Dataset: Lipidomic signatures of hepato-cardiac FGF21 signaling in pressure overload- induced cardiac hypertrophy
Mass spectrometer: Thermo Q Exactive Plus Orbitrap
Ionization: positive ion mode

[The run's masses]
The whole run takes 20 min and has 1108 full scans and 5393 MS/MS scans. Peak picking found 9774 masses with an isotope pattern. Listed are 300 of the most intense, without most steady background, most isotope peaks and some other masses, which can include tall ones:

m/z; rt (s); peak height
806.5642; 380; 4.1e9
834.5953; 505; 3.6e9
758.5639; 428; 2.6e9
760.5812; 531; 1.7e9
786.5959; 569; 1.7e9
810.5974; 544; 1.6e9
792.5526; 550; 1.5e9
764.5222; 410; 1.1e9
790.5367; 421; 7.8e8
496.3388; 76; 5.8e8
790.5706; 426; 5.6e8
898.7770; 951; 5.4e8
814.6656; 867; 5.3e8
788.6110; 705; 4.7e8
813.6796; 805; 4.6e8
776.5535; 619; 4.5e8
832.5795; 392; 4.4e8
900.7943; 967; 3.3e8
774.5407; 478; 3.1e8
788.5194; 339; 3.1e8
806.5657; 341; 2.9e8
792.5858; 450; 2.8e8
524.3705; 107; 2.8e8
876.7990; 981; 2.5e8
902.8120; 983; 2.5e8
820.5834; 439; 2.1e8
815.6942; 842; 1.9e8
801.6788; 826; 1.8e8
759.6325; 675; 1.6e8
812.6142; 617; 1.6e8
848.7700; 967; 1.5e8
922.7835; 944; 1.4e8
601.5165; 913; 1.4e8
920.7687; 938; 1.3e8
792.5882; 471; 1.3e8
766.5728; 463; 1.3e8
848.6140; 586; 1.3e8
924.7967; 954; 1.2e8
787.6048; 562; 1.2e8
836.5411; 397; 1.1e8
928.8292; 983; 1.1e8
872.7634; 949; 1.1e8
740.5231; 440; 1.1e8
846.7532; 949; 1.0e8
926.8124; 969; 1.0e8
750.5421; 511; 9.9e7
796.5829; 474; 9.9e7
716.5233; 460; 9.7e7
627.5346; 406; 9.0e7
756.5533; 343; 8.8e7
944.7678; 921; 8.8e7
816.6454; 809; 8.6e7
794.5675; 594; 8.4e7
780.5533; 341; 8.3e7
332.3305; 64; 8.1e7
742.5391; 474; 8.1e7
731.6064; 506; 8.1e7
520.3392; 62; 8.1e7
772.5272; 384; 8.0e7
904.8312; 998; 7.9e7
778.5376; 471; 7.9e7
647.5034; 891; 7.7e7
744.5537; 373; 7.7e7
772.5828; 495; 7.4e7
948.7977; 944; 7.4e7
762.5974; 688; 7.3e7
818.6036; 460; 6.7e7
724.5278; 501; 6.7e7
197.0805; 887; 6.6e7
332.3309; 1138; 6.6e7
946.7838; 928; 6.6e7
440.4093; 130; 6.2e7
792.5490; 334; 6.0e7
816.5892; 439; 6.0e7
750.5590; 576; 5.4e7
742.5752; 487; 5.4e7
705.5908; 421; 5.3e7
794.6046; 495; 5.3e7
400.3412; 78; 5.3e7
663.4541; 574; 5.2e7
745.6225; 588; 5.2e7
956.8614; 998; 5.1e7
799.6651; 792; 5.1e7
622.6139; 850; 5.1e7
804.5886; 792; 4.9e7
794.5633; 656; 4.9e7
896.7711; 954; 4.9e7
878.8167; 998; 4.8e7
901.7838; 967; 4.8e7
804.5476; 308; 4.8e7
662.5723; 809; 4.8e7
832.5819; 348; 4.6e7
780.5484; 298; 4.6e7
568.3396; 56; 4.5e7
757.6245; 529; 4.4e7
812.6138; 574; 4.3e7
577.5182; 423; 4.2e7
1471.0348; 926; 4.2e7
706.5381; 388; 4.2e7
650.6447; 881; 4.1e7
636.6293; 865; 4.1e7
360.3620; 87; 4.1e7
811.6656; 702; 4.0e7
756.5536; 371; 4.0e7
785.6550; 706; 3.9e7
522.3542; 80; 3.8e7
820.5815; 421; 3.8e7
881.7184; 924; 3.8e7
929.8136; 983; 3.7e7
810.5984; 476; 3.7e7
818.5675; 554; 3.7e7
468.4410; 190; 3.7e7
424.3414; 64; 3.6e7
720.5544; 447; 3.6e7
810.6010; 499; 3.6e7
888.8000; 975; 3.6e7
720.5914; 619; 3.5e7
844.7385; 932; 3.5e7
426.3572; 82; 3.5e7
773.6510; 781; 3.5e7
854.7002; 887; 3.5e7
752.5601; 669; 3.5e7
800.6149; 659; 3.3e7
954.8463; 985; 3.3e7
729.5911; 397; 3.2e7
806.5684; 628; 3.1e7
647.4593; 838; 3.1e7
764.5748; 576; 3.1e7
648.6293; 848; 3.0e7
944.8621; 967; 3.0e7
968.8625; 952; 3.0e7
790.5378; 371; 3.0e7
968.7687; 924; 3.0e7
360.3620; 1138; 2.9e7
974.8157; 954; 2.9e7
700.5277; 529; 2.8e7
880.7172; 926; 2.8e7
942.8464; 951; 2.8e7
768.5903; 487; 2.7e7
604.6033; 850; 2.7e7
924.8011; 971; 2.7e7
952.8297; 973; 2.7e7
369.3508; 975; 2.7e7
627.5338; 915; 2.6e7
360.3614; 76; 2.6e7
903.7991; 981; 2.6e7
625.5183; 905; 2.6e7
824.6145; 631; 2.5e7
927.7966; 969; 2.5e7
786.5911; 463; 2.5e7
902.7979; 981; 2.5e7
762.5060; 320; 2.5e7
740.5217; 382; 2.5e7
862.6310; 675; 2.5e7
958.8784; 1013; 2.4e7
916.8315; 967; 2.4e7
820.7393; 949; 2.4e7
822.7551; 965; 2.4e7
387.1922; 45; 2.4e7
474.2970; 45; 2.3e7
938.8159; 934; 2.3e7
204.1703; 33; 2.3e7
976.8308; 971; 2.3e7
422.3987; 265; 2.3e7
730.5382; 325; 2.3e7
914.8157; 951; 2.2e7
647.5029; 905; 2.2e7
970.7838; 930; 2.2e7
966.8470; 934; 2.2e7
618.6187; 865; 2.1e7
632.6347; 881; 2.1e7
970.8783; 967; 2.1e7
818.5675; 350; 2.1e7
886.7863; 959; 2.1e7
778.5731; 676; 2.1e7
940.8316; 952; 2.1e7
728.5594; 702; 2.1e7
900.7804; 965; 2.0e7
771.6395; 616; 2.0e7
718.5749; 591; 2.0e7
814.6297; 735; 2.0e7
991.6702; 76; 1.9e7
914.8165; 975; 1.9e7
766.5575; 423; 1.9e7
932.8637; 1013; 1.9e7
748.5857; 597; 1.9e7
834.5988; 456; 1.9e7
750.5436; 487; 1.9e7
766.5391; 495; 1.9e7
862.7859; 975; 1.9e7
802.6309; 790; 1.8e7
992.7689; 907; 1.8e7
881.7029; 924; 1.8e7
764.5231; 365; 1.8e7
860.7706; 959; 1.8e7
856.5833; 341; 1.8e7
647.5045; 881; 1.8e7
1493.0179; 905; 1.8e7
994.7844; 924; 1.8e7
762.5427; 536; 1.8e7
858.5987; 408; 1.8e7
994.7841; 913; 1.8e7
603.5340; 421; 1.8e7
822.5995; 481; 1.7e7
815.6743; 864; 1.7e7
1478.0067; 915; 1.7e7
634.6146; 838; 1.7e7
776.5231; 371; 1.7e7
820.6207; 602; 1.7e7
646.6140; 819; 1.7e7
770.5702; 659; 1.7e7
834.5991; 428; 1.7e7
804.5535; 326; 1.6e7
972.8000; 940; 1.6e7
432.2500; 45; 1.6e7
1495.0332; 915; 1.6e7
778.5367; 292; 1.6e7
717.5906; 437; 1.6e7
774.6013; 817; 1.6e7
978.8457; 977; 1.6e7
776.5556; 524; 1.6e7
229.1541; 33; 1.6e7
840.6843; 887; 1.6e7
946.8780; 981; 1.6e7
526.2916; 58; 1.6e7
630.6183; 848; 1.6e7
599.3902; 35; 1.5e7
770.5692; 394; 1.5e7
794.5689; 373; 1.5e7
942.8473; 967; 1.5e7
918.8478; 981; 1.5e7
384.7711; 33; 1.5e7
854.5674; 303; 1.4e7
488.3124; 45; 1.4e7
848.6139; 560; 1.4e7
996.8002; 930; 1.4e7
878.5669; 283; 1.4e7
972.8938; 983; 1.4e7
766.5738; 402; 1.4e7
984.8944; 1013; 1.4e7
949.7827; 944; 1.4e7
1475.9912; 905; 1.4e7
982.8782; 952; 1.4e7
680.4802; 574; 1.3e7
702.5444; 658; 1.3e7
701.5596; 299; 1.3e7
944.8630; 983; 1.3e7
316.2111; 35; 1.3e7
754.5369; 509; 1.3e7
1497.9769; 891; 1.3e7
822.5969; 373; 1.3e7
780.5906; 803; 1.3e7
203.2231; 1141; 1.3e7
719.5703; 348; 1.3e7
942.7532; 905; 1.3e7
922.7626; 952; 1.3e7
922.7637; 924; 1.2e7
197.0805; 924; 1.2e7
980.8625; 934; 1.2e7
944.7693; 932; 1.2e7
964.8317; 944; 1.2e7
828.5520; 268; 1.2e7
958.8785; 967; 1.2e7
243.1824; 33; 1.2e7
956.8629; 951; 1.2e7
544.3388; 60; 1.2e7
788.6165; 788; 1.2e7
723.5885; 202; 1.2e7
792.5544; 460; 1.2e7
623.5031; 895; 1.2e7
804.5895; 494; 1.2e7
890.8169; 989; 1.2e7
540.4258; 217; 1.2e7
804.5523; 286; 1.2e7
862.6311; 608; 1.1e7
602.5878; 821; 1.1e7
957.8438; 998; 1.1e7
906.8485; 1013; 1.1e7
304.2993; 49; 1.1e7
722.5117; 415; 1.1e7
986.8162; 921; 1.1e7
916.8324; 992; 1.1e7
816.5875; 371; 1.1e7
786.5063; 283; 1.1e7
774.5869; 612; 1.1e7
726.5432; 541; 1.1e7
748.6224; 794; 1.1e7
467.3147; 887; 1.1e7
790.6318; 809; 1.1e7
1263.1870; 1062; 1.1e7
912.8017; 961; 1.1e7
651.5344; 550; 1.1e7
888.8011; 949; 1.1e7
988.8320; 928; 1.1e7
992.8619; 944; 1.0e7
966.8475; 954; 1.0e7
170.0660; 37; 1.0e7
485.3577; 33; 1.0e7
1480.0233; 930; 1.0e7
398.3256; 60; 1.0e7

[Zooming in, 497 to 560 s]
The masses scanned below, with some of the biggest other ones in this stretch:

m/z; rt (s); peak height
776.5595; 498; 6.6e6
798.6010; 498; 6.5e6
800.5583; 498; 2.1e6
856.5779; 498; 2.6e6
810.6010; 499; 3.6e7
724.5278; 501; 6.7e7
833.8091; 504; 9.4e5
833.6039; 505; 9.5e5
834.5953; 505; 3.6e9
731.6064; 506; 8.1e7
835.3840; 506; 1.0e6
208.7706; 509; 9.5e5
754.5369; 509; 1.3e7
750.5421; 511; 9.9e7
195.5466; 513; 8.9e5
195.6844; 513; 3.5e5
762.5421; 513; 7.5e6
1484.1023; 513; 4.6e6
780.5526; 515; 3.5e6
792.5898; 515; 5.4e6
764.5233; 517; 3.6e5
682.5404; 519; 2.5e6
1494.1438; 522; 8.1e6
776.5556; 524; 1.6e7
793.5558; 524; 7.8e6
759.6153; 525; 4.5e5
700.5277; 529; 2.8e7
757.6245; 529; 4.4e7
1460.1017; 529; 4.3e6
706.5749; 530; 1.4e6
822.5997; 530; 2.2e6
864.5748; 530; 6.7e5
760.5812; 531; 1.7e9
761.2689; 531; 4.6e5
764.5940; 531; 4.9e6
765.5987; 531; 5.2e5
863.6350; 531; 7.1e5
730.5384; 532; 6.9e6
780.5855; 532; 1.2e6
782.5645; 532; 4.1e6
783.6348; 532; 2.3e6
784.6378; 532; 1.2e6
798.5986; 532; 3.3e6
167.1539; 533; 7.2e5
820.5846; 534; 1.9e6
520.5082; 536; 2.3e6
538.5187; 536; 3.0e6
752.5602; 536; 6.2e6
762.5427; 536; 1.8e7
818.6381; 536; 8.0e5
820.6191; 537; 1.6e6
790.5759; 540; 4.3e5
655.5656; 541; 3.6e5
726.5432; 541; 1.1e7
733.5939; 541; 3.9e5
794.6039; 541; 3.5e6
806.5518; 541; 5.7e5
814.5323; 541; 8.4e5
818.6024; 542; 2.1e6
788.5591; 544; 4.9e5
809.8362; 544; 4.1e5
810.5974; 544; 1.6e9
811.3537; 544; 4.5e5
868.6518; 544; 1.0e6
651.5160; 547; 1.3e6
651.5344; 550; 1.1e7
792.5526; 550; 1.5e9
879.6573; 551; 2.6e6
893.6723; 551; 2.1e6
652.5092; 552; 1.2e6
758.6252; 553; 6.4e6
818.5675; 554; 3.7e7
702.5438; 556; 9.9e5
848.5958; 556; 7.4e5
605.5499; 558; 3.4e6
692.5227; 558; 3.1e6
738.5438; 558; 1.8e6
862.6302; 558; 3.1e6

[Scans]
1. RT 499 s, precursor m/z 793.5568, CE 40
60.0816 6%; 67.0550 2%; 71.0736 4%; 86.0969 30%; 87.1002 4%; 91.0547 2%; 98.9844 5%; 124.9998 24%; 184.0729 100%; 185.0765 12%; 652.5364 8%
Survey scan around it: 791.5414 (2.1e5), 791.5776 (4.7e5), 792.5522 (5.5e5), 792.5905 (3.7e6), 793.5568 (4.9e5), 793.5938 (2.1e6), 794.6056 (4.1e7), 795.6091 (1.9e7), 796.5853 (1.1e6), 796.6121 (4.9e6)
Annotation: The ion is C45H79NO8P+. (p = 0.95) Likely class: Glycerophospholipids. What was isolated is the M+1 isotope of that ion. The spectrum may be mixed.

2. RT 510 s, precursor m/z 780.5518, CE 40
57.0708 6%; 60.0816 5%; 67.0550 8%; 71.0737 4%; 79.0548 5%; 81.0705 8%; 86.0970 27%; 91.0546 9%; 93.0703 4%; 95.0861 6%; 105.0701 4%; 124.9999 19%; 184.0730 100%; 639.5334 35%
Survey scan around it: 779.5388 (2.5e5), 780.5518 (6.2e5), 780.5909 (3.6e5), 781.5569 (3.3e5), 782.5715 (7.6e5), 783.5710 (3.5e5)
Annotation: The ion is C44H79NO8P+. (p = 0.98). Likely class: Glycerophospholipids.
Fragment ions: 57.0708 = C4H9+; 60.0816 = C3H10N+; 67.0550 = C5H7+; 79.0548 = C6H7+; 81.0705 = C6H9+; 86.0970 = C5H12N+; 91.0546 = C7H7+; 93.0703 = C7H9+; 95.0861 = C7H11+; 124.9999 = C2H6O4P+

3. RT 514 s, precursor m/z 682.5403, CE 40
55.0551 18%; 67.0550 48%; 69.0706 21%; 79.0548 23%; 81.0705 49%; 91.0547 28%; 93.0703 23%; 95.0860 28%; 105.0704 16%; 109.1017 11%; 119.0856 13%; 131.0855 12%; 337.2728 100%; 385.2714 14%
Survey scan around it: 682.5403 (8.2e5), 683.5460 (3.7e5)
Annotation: [M+NH4]+ of C43H68O5. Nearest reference: DG 18:2_22:6; the fit is partial. (diacylglycerol).
Fragment ions: 79.0548 = C6H7+; 81.0705 = C6H9+; 93.0703 = C7H9+; 95.0860 = C7H11+; 105.0704 = C8H9+; 109.1017 = C8H13+; 119.0856 = C9H11+; 131.0855 = C10H11+; 337.2728 = C21H37O3+

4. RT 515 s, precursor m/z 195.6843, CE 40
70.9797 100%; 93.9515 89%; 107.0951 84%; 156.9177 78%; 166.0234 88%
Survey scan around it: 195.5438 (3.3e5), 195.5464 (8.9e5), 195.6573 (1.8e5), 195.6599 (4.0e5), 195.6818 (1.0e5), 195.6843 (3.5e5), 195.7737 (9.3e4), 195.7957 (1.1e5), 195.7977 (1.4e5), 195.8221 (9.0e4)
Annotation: Likely inorganic or metal-containing ion. (p = 0.65) The spectrum may be mixed.

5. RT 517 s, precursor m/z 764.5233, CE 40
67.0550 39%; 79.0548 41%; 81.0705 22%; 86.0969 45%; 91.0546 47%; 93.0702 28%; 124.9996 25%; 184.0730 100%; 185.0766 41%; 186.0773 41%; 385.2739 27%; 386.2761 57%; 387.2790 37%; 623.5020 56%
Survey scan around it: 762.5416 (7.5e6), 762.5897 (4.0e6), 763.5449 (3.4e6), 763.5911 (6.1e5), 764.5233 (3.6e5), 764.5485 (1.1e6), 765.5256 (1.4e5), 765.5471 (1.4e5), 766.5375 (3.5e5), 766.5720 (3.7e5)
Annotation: Tentative composition C43H75NO8P+. (p = 0.79) Likely class: Glycerophospholipids. The spectrum may be mixed.
Fragment ions: 67.0550 = C5H7+; 79.0548 = C6H7+; 81.0705 = C6H9+; 86.0969 = C5H12N+; 91.0546 = C7H7+; 93.0702 = C7H9+; 124.9996 = C2H6O4P+; 186.0773 = C8H12NO4+; 387.2790 = C24H37NO3+•

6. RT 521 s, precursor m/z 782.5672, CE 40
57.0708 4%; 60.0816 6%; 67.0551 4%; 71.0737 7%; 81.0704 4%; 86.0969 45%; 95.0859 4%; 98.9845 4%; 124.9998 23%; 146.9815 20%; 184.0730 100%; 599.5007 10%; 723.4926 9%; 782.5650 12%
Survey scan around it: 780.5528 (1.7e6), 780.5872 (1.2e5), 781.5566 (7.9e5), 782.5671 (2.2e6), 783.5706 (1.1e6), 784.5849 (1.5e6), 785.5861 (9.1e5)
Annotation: The ion is C42H82NNaO8P+. (p = 0.95). Likely class: Glycerophospholipids.
Fragment ions: 60.0816 = C3H10N+; 81.0704 = C6H9+; 86.0969 = C5H12N+; 95.0859 = C7H11+; 146.9815 = C2H5NaO4P+; 723.4926 = C39H73NaO8P+ (C3H9N lost); 782.5650 = precursor

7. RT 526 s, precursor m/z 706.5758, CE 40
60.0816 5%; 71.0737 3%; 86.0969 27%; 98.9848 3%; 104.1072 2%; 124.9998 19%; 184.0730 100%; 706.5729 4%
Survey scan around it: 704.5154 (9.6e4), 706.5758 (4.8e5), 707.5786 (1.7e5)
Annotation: Lipid: PC O-31:0 (C39H80NO7P, [M+H]+).
Fragment ions: 60.0816 = C3H10N+; 86.0969 = C5H12N+; 124.9998 = C2H6O4P+; 706.5729 = precursor

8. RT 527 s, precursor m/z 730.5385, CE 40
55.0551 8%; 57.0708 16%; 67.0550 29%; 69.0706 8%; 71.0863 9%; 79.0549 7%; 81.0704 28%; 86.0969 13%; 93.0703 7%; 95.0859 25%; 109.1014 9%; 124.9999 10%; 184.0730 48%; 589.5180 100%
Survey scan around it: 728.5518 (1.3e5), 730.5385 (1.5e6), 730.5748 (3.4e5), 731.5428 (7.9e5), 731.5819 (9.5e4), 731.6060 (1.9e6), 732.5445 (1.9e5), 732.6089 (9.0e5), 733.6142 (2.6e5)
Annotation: The ion is C40H77NO8P+. (p = 1.00). Likely class: Glycerophospholipids.
Fragment ions: 55.0551 = C4H7+; 57.0708 = C4H9+; 67.0550 = C5H7+; 69.0706 = C5H9+; 71.0863 = C5H11+; 79.0549 = C6H7+; 81.0704 = C6H9+; 86.0969 = C5H12N+; 93.0703 = C7H9+; 95.0859 = C7H11+; 109.1014 = C8H13+; 124.9999 = C2H6O4P+; 589.5180 = C38H69O4+

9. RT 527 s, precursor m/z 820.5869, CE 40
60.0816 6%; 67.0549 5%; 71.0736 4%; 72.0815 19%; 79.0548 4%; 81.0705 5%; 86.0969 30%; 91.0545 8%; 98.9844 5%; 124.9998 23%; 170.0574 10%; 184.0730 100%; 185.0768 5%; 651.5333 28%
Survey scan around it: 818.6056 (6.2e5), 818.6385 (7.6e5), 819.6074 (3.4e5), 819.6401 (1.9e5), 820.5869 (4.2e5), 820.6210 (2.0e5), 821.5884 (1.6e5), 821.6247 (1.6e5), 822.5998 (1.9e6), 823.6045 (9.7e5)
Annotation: Likely formula C47H82NO8P ([M+H]+, ion C47H83NO8P+). (p = 0.93). Likely class: Glycerophospholipids.
Fragment ions: 60.0816 = C3H10N+; 67.0549 = C5H7+; 72.0815 = C4H10N+; 79.0548 = C6H7+; 81.0705 = C6H9+; 86.0969 = C5H12N+; 91.0545 = C7H7+; 98.9844 = H4O4P+; 124.9998 = C2H6O4P+; 170.0574 = C4H13NO4P+

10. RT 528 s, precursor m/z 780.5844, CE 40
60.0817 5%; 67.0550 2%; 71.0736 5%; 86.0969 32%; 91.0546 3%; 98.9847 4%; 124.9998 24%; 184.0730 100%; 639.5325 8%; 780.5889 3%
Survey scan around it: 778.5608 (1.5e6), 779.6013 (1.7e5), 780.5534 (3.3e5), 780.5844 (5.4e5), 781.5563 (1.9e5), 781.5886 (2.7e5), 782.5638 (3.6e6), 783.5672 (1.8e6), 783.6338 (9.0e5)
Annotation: Likely formula C45H82NO7P ([M+H]+, ion C45H83NO7P+). (p = 0.94). Likely class: Glycerophospholipids.
Fragment ions: 60.0817 = C3H10N+; 86.0969 = C5H12N+; 124.9998 = C2H6O4P+; 780.5889 = precursor

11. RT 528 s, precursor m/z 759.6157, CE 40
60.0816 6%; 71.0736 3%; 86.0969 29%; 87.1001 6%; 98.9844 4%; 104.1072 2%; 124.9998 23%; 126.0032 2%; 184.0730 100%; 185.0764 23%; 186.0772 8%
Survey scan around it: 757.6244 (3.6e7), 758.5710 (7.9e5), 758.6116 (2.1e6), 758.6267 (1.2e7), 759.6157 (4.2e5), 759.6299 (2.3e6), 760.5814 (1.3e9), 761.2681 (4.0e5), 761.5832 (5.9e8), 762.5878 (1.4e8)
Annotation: Fragments with one fitting formula: 86.0969 C5H12N+, 60.0816 C3H10N+. The spectrum may be mixed.

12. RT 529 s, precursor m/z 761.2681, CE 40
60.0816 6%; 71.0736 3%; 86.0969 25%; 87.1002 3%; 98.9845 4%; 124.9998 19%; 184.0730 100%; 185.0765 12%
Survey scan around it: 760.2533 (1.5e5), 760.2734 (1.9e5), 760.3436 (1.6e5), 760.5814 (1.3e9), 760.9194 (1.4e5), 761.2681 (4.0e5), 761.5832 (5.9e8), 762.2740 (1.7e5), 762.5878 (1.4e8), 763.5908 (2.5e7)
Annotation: Fragments with one fitting formula: 86.0969 C5H12N+, 60.0816 C3H10N+. The spectrum may be mixed.

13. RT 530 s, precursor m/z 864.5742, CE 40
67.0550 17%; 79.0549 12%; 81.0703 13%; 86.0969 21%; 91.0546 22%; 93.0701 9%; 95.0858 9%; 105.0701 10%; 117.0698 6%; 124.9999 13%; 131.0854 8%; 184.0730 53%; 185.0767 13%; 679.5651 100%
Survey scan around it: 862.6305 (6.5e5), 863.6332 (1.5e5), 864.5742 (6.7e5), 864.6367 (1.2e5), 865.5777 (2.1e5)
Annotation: [M+H]+ of PS 42:6, C48H82NO10P (rule-based lipid annotation).
Fragment ions: 67.0550 = C5H7+; 79.0549 = C6H7+; 81.0703 = C6H9+; 91.0546 = C7H7+; 93.0701 = C7H9+; 95.0858 = C7H11+; 105.0701 = C8H9+; 117.0698 = C9H9+; 131.0854 = C10H11+

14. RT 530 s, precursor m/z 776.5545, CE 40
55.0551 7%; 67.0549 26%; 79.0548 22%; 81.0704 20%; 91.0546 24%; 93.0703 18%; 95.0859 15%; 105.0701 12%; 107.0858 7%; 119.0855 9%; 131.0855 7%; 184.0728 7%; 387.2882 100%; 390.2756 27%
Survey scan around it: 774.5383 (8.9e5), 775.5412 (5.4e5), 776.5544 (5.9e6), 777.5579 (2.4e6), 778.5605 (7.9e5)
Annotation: Tentative composition C45H77NO7P+. (p = 0.87) Likely class: Glycerophospholipids. What was isolated is the M+2 isotope of that ion.

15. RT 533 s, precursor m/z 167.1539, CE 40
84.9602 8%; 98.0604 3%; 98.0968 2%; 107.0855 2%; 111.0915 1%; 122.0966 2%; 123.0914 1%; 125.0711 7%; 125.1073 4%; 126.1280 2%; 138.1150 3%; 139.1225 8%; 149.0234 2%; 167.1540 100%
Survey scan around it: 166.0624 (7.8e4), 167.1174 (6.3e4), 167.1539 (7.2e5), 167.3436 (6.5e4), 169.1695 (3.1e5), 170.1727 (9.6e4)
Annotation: The ion is C10H19N2+. (p = 0.99).
Fragment ions: 98.0968 = C6H12N+ (C4H7N lost); 107.0855 = C8H11+ (C2H8N2 lost); 111.0915 = C6H11N2+ (C4H8 lost); 122.0966 = C8H12N+ (C2H7N lost); 123.0914 = C7H11N2+ (C3H8 lost); 125.1073 = C7H13N2+ (C3H6 lost); 126.1280 = C8H16N+ (C2H3N lost); 139.1225 = C8H15N2+ (C2H4 lost); 167.1540 = precursor

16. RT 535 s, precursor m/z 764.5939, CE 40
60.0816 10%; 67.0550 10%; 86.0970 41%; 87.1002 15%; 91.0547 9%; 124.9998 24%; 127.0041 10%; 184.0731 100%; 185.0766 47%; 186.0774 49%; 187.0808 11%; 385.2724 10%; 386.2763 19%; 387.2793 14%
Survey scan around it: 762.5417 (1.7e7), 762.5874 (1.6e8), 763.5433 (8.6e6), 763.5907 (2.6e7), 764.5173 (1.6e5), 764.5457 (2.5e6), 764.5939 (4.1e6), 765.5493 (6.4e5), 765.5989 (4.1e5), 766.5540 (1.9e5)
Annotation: Fragments with one fitting formula: 91.0547 C7H7+, 86.0970 C5H12N+, 67.0550 C5H7+, 60.0816 C3H10N+.

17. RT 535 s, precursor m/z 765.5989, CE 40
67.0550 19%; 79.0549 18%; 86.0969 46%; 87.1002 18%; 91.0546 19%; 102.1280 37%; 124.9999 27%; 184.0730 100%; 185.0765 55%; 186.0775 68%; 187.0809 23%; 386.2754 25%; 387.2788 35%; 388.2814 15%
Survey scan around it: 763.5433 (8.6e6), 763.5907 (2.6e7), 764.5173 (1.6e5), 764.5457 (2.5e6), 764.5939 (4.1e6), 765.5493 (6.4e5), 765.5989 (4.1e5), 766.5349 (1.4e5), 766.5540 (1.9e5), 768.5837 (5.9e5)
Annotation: Fragments with one fitting formula: 102.1280 C6H16N+, 91.0546 C7H7+, 86.0969 C5H12N+, 79.0549 C6H7+, 67.0550 C5H7+. Possible markers: 91.0546 (benzyl or tropylium). The spectrum may be mixed.

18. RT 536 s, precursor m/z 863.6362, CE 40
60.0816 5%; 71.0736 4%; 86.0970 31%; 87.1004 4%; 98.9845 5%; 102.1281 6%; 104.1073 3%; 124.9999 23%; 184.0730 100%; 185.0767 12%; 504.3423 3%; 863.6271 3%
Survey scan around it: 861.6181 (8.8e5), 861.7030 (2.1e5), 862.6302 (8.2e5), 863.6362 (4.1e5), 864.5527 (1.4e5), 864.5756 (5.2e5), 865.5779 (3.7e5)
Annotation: Tentatively the lipid PC 42:6 (C50H88NO8P, [M+H]+). What was isolated is the M+1 isotope of that ion. (p = 0.69)

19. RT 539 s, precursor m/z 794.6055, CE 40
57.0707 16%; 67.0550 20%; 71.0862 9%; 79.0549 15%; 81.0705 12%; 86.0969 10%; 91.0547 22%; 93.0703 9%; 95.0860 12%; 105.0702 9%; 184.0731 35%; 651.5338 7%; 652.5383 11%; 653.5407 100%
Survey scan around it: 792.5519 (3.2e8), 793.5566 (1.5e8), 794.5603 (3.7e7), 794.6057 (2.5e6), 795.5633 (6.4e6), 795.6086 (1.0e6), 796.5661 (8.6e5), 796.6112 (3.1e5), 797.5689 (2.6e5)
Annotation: Likely the lipid PC O-38:5 (C46H84NO7P, [M+H]+). This scan alone may not settle the call. (p = 0.88) The spectrum may be mixed.
Fragment ions: 57.0707 = C4H9+; 67.0550 = C5H7+; 71.0862 = C5H11+; 79.0549 = C6H7+; 81.0705 = C6H9+; 86.0969 = C5H12N+; 91.0547 = C7H7+; 93.0703 = C7H9+; 95.0860 = C7H11+; 105.0702 = C8H9+

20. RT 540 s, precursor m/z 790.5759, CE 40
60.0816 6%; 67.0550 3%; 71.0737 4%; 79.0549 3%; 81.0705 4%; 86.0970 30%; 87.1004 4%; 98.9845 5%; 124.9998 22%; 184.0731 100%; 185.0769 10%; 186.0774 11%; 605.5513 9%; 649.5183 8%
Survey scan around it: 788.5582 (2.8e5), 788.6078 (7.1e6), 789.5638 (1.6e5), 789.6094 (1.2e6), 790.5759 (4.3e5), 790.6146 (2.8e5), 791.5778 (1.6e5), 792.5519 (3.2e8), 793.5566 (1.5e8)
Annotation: [M+H]+ of PC O-38:7, C46H80NO7P. (p = 0.93).
Fragment ions: 60.0816 = C3H10N+; 86.0970 = C5H12N+; 98.9845 = H4O4P+; 124.9998 = C2H6O4P+; 605.5513 = C39H73O4+

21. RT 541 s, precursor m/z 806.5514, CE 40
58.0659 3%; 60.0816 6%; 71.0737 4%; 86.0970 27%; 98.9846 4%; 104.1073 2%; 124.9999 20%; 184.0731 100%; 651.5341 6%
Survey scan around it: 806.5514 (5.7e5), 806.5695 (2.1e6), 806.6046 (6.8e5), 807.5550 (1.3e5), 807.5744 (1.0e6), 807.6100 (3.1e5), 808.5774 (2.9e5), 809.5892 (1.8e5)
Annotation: Likely formula C42H80NO11P ([M+H]+, ion C42H81NO11P+). (p = 0.79) Likely class: Glycerophospholipids. The spectrum may be mixed.
Fragment ions: 60.0816 = C3H10N+; 86.0970 = C5H12N+; 124.9999 = C2H6O4P+; 651.5341 = C36H76O7P+

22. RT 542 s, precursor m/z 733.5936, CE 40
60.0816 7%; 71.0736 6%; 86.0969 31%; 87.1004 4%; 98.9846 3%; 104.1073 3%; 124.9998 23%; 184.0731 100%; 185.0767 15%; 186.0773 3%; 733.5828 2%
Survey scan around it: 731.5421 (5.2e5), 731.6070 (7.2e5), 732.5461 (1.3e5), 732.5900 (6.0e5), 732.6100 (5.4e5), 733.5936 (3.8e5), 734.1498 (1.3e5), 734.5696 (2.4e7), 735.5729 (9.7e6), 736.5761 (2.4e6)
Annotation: [M+H]+ of PC O-33:1, C41H82NO7P. What was isolated is the M+1 isotope of that ion. (p = 0.92)

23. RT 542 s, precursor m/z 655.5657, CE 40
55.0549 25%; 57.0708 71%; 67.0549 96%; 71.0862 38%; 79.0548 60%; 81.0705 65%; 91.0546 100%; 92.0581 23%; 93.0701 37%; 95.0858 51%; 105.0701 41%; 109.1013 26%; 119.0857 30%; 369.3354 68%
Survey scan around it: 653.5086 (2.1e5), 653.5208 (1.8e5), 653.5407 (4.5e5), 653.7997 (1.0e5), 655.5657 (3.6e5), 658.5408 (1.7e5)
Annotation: Tentative composition C43H75O4+.
Fragment ions: 55.0549 = C4H7+; 57.0708 = C4H9+; 67.0549 = C5H7+; 71.0862 = C5H11+; 79.0548 = C6H7+; 81.0705 = C6H9+; 91.0546 = C7H7+; 93.0701 = C7H9+; 95.0858 = C7H11+; 105.0701 = C8H9+; 109.1013 = C8H13+; 119.0857 = C9H11+; 369.3354 = C23H45O3+

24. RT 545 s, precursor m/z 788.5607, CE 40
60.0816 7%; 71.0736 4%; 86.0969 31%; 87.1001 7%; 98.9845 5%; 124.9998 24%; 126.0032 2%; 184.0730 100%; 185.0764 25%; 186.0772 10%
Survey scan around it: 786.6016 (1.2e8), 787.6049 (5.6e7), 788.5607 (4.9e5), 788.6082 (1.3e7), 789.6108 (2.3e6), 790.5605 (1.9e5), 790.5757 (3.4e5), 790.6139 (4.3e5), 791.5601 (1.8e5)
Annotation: Tentative composition C44H80NNaO7P+. (p = 0.89) Likely class: Glycerophospholipids. The spectrum may be mixed.
Fragment ions: 60.0816 = C3H10N+; 86.0969 = C5H12N+

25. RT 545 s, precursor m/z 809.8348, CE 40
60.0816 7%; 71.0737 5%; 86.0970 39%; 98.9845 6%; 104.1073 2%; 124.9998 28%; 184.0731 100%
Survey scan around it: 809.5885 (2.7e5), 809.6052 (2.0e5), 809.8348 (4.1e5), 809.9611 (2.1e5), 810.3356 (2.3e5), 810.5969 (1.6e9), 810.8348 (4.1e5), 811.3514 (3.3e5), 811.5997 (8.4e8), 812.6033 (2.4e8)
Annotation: Fragments with one fitting formula: 86.0970 C5H12N+, 60.0816 C3H10N+. The spectrum may be mixed.

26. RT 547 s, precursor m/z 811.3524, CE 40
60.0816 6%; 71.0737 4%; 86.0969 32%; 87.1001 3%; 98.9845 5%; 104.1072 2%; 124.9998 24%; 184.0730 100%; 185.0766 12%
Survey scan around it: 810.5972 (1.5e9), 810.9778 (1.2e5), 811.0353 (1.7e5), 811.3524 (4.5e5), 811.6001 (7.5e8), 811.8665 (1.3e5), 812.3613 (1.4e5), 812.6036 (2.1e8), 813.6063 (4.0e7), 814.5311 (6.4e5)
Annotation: Fragments with one fitting formula: 86.0969 C5H12N+, 60.0816 C3H10N+. The spectrum may be mixed.

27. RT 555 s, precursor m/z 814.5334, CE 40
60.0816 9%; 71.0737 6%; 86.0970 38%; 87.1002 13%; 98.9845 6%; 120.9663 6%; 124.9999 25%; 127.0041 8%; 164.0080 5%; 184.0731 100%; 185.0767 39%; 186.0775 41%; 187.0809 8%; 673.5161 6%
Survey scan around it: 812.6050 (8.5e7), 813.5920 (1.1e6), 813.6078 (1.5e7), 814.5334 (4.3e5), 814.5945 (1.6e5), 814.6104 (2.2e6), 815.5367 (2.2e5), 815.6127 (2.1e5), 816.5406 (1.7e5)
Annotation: Tentative composition C45H78NNaO8P+. (p = 0.78) The spectrum may be mixed.
Fragment ions: 60.0816 = C3H10N+; 86.0970 = C5H12N+; 164.0080 = C2H8NNaO4P+; 186.0775 = C8H12NO4+

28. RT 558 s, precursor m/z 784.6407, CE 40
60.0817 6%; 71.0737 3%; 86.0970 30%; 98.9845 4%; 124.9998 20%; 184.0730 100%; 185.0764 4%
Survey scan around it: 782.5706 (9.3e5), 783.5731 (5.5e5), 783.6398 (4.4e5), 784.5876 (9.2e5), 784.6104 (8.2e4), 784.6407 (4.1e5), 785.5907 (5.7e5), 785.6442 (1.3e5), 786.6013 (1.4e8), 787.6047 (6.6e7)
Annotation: Likely the lipid SM 40:3;O2 (C45H87N2O6P, [M+H]+). What was isolated is the M+1 isotope of that ion. (p = 0.90) The spectrum may be mixed.

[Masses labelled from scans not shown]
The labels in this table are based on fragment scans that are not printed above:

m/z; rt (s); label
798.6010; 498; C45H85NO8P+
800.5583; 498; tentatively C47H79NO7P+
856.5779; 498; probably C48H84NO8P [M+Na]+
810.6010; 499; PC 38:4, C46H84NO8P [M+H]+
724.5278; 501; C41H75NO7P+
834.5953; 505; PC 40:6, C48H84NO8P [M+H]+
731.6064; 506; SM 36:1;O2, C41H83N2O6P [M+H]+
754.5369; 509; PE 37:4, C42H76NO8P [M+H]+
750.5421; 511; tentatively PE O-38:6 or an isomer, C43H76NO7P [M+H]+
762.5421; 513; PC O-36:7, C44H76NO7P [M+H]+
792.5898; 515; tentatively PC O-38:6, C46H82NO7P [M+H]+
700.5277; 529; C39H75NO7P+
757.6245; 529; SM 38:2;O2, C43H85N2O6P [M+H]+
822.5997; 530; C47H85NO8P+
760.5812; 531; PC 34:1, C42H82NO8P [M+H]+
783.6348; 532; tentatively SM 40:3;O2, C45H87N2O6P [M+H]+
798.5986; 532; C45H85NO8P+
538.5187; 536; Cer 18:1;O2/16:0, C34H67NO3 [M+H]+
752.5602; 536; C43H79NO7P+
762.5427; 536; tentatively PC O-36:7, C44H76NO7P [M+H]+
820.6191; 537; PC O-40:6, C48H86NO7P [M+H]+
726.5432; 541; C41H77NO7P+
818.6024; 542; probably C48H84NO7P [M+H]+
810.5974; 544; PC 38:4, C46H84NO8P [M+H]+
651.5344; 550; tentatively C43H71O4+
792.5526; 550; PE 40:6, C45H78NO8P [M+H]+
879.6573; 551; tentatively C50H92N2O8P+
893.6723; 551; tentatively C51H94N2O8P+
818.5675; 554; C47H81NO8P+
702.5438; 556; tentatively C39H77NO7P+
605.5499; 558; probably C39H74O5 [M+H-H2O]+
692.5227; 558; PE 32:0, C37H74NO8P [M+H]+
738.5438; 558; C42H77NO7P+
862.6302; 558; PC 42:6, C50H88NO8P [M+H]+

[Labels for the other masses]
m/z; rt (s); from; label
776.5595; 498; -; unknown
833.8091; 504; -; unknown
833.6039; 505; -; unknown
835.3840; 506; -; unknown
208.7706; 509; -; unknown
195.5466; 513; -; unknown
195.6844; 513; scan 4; probably an inorganic or metal-containing ion
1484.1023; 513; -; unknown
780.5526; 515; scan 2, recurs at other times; C44H79NO8P+ (perhaps background, or a peak's tail)
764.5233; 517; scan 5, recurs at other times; tentatively C43H75NO8P+ (the spectrum may be mixed) (perhaps background, or a peak's tail)
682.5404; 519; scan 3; tentatively DG 18:2_22:6 or an isomer, C43H68O5 [M+NH4]+
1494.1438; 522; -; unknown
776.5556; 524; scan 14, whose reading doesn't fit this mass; unknown
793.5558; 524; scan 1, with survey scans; probably an isotope peak of 792.5529
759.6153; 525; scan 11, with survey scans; probably an isotope peak of 757.6245
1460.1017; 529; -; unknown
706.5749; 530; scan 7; PC O-31:0, C39H80NO7P [M+H]+
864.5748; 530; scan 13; PS 42:6, C48H82NO10P [M+H]+
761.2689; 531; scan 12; unknown
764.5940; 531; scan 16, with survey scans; probably an isotope peak of 760.5812
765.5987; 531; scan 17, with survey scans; probably an isotope peak of 760.5812
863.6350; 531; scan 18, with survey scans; probably an isotope peak of 862.6302
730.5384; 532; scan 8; C40H77NO8P+
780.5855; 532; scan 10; probably C45H82NO7P [M+H]+
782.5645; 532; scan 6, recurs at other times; C42H82NNaO8P+ (perhaps background, or a peak's tail)
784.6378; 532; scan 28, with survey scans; probably an isotope peak of 783.6348
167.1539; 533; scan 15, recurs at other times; C10H19N2+ (perhaps background, or a peak's tail)
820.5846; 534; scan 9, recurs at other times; probably C47H82NO8P [M+H]+ (perhaps background, or a peak's tail)
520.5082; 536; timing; probably [M+H-H2O]+ of the molecule that gives 538.5187 (Cer 18:1;O2/16:0)
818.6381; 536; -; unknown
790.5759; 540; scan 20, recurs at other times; PC O-38:7, C46H80NO7P [M+H]+ (perhaps background, or a peak's tail)
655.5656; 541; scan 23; tentatively C43H75O4+
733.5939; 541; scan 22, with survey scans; probably an isotope peak of 732.5897
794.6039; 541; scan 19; likely PC O-38:5, C46H84NO7P [M+H]+ (the spectrum may be mixed)
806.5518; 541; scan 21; probably C42H80NO11P [M+H]+ (the spectrum may be mixed)
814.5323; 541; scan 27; tentatively C45H78NNaO8P+ (the spectrum may be mixed)
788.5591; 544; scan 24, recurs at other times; tentatively C44H80NNaO7P+ (the spectrum may be mixed) (perhaps background, or a peak's tail)
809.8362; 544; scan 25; unknown
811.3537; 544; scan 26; unknown
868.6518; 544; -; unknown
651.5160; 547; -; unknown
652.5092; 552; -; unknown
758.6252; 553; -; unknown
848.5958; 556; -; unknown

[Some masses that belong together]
- At 536 s, 2 masses probably come from one molecule, Cer 18:1;O2/16:0 (C34H67NO3): 538.5187 [M+H]+ and 520.5082 [M+H-H2O]+.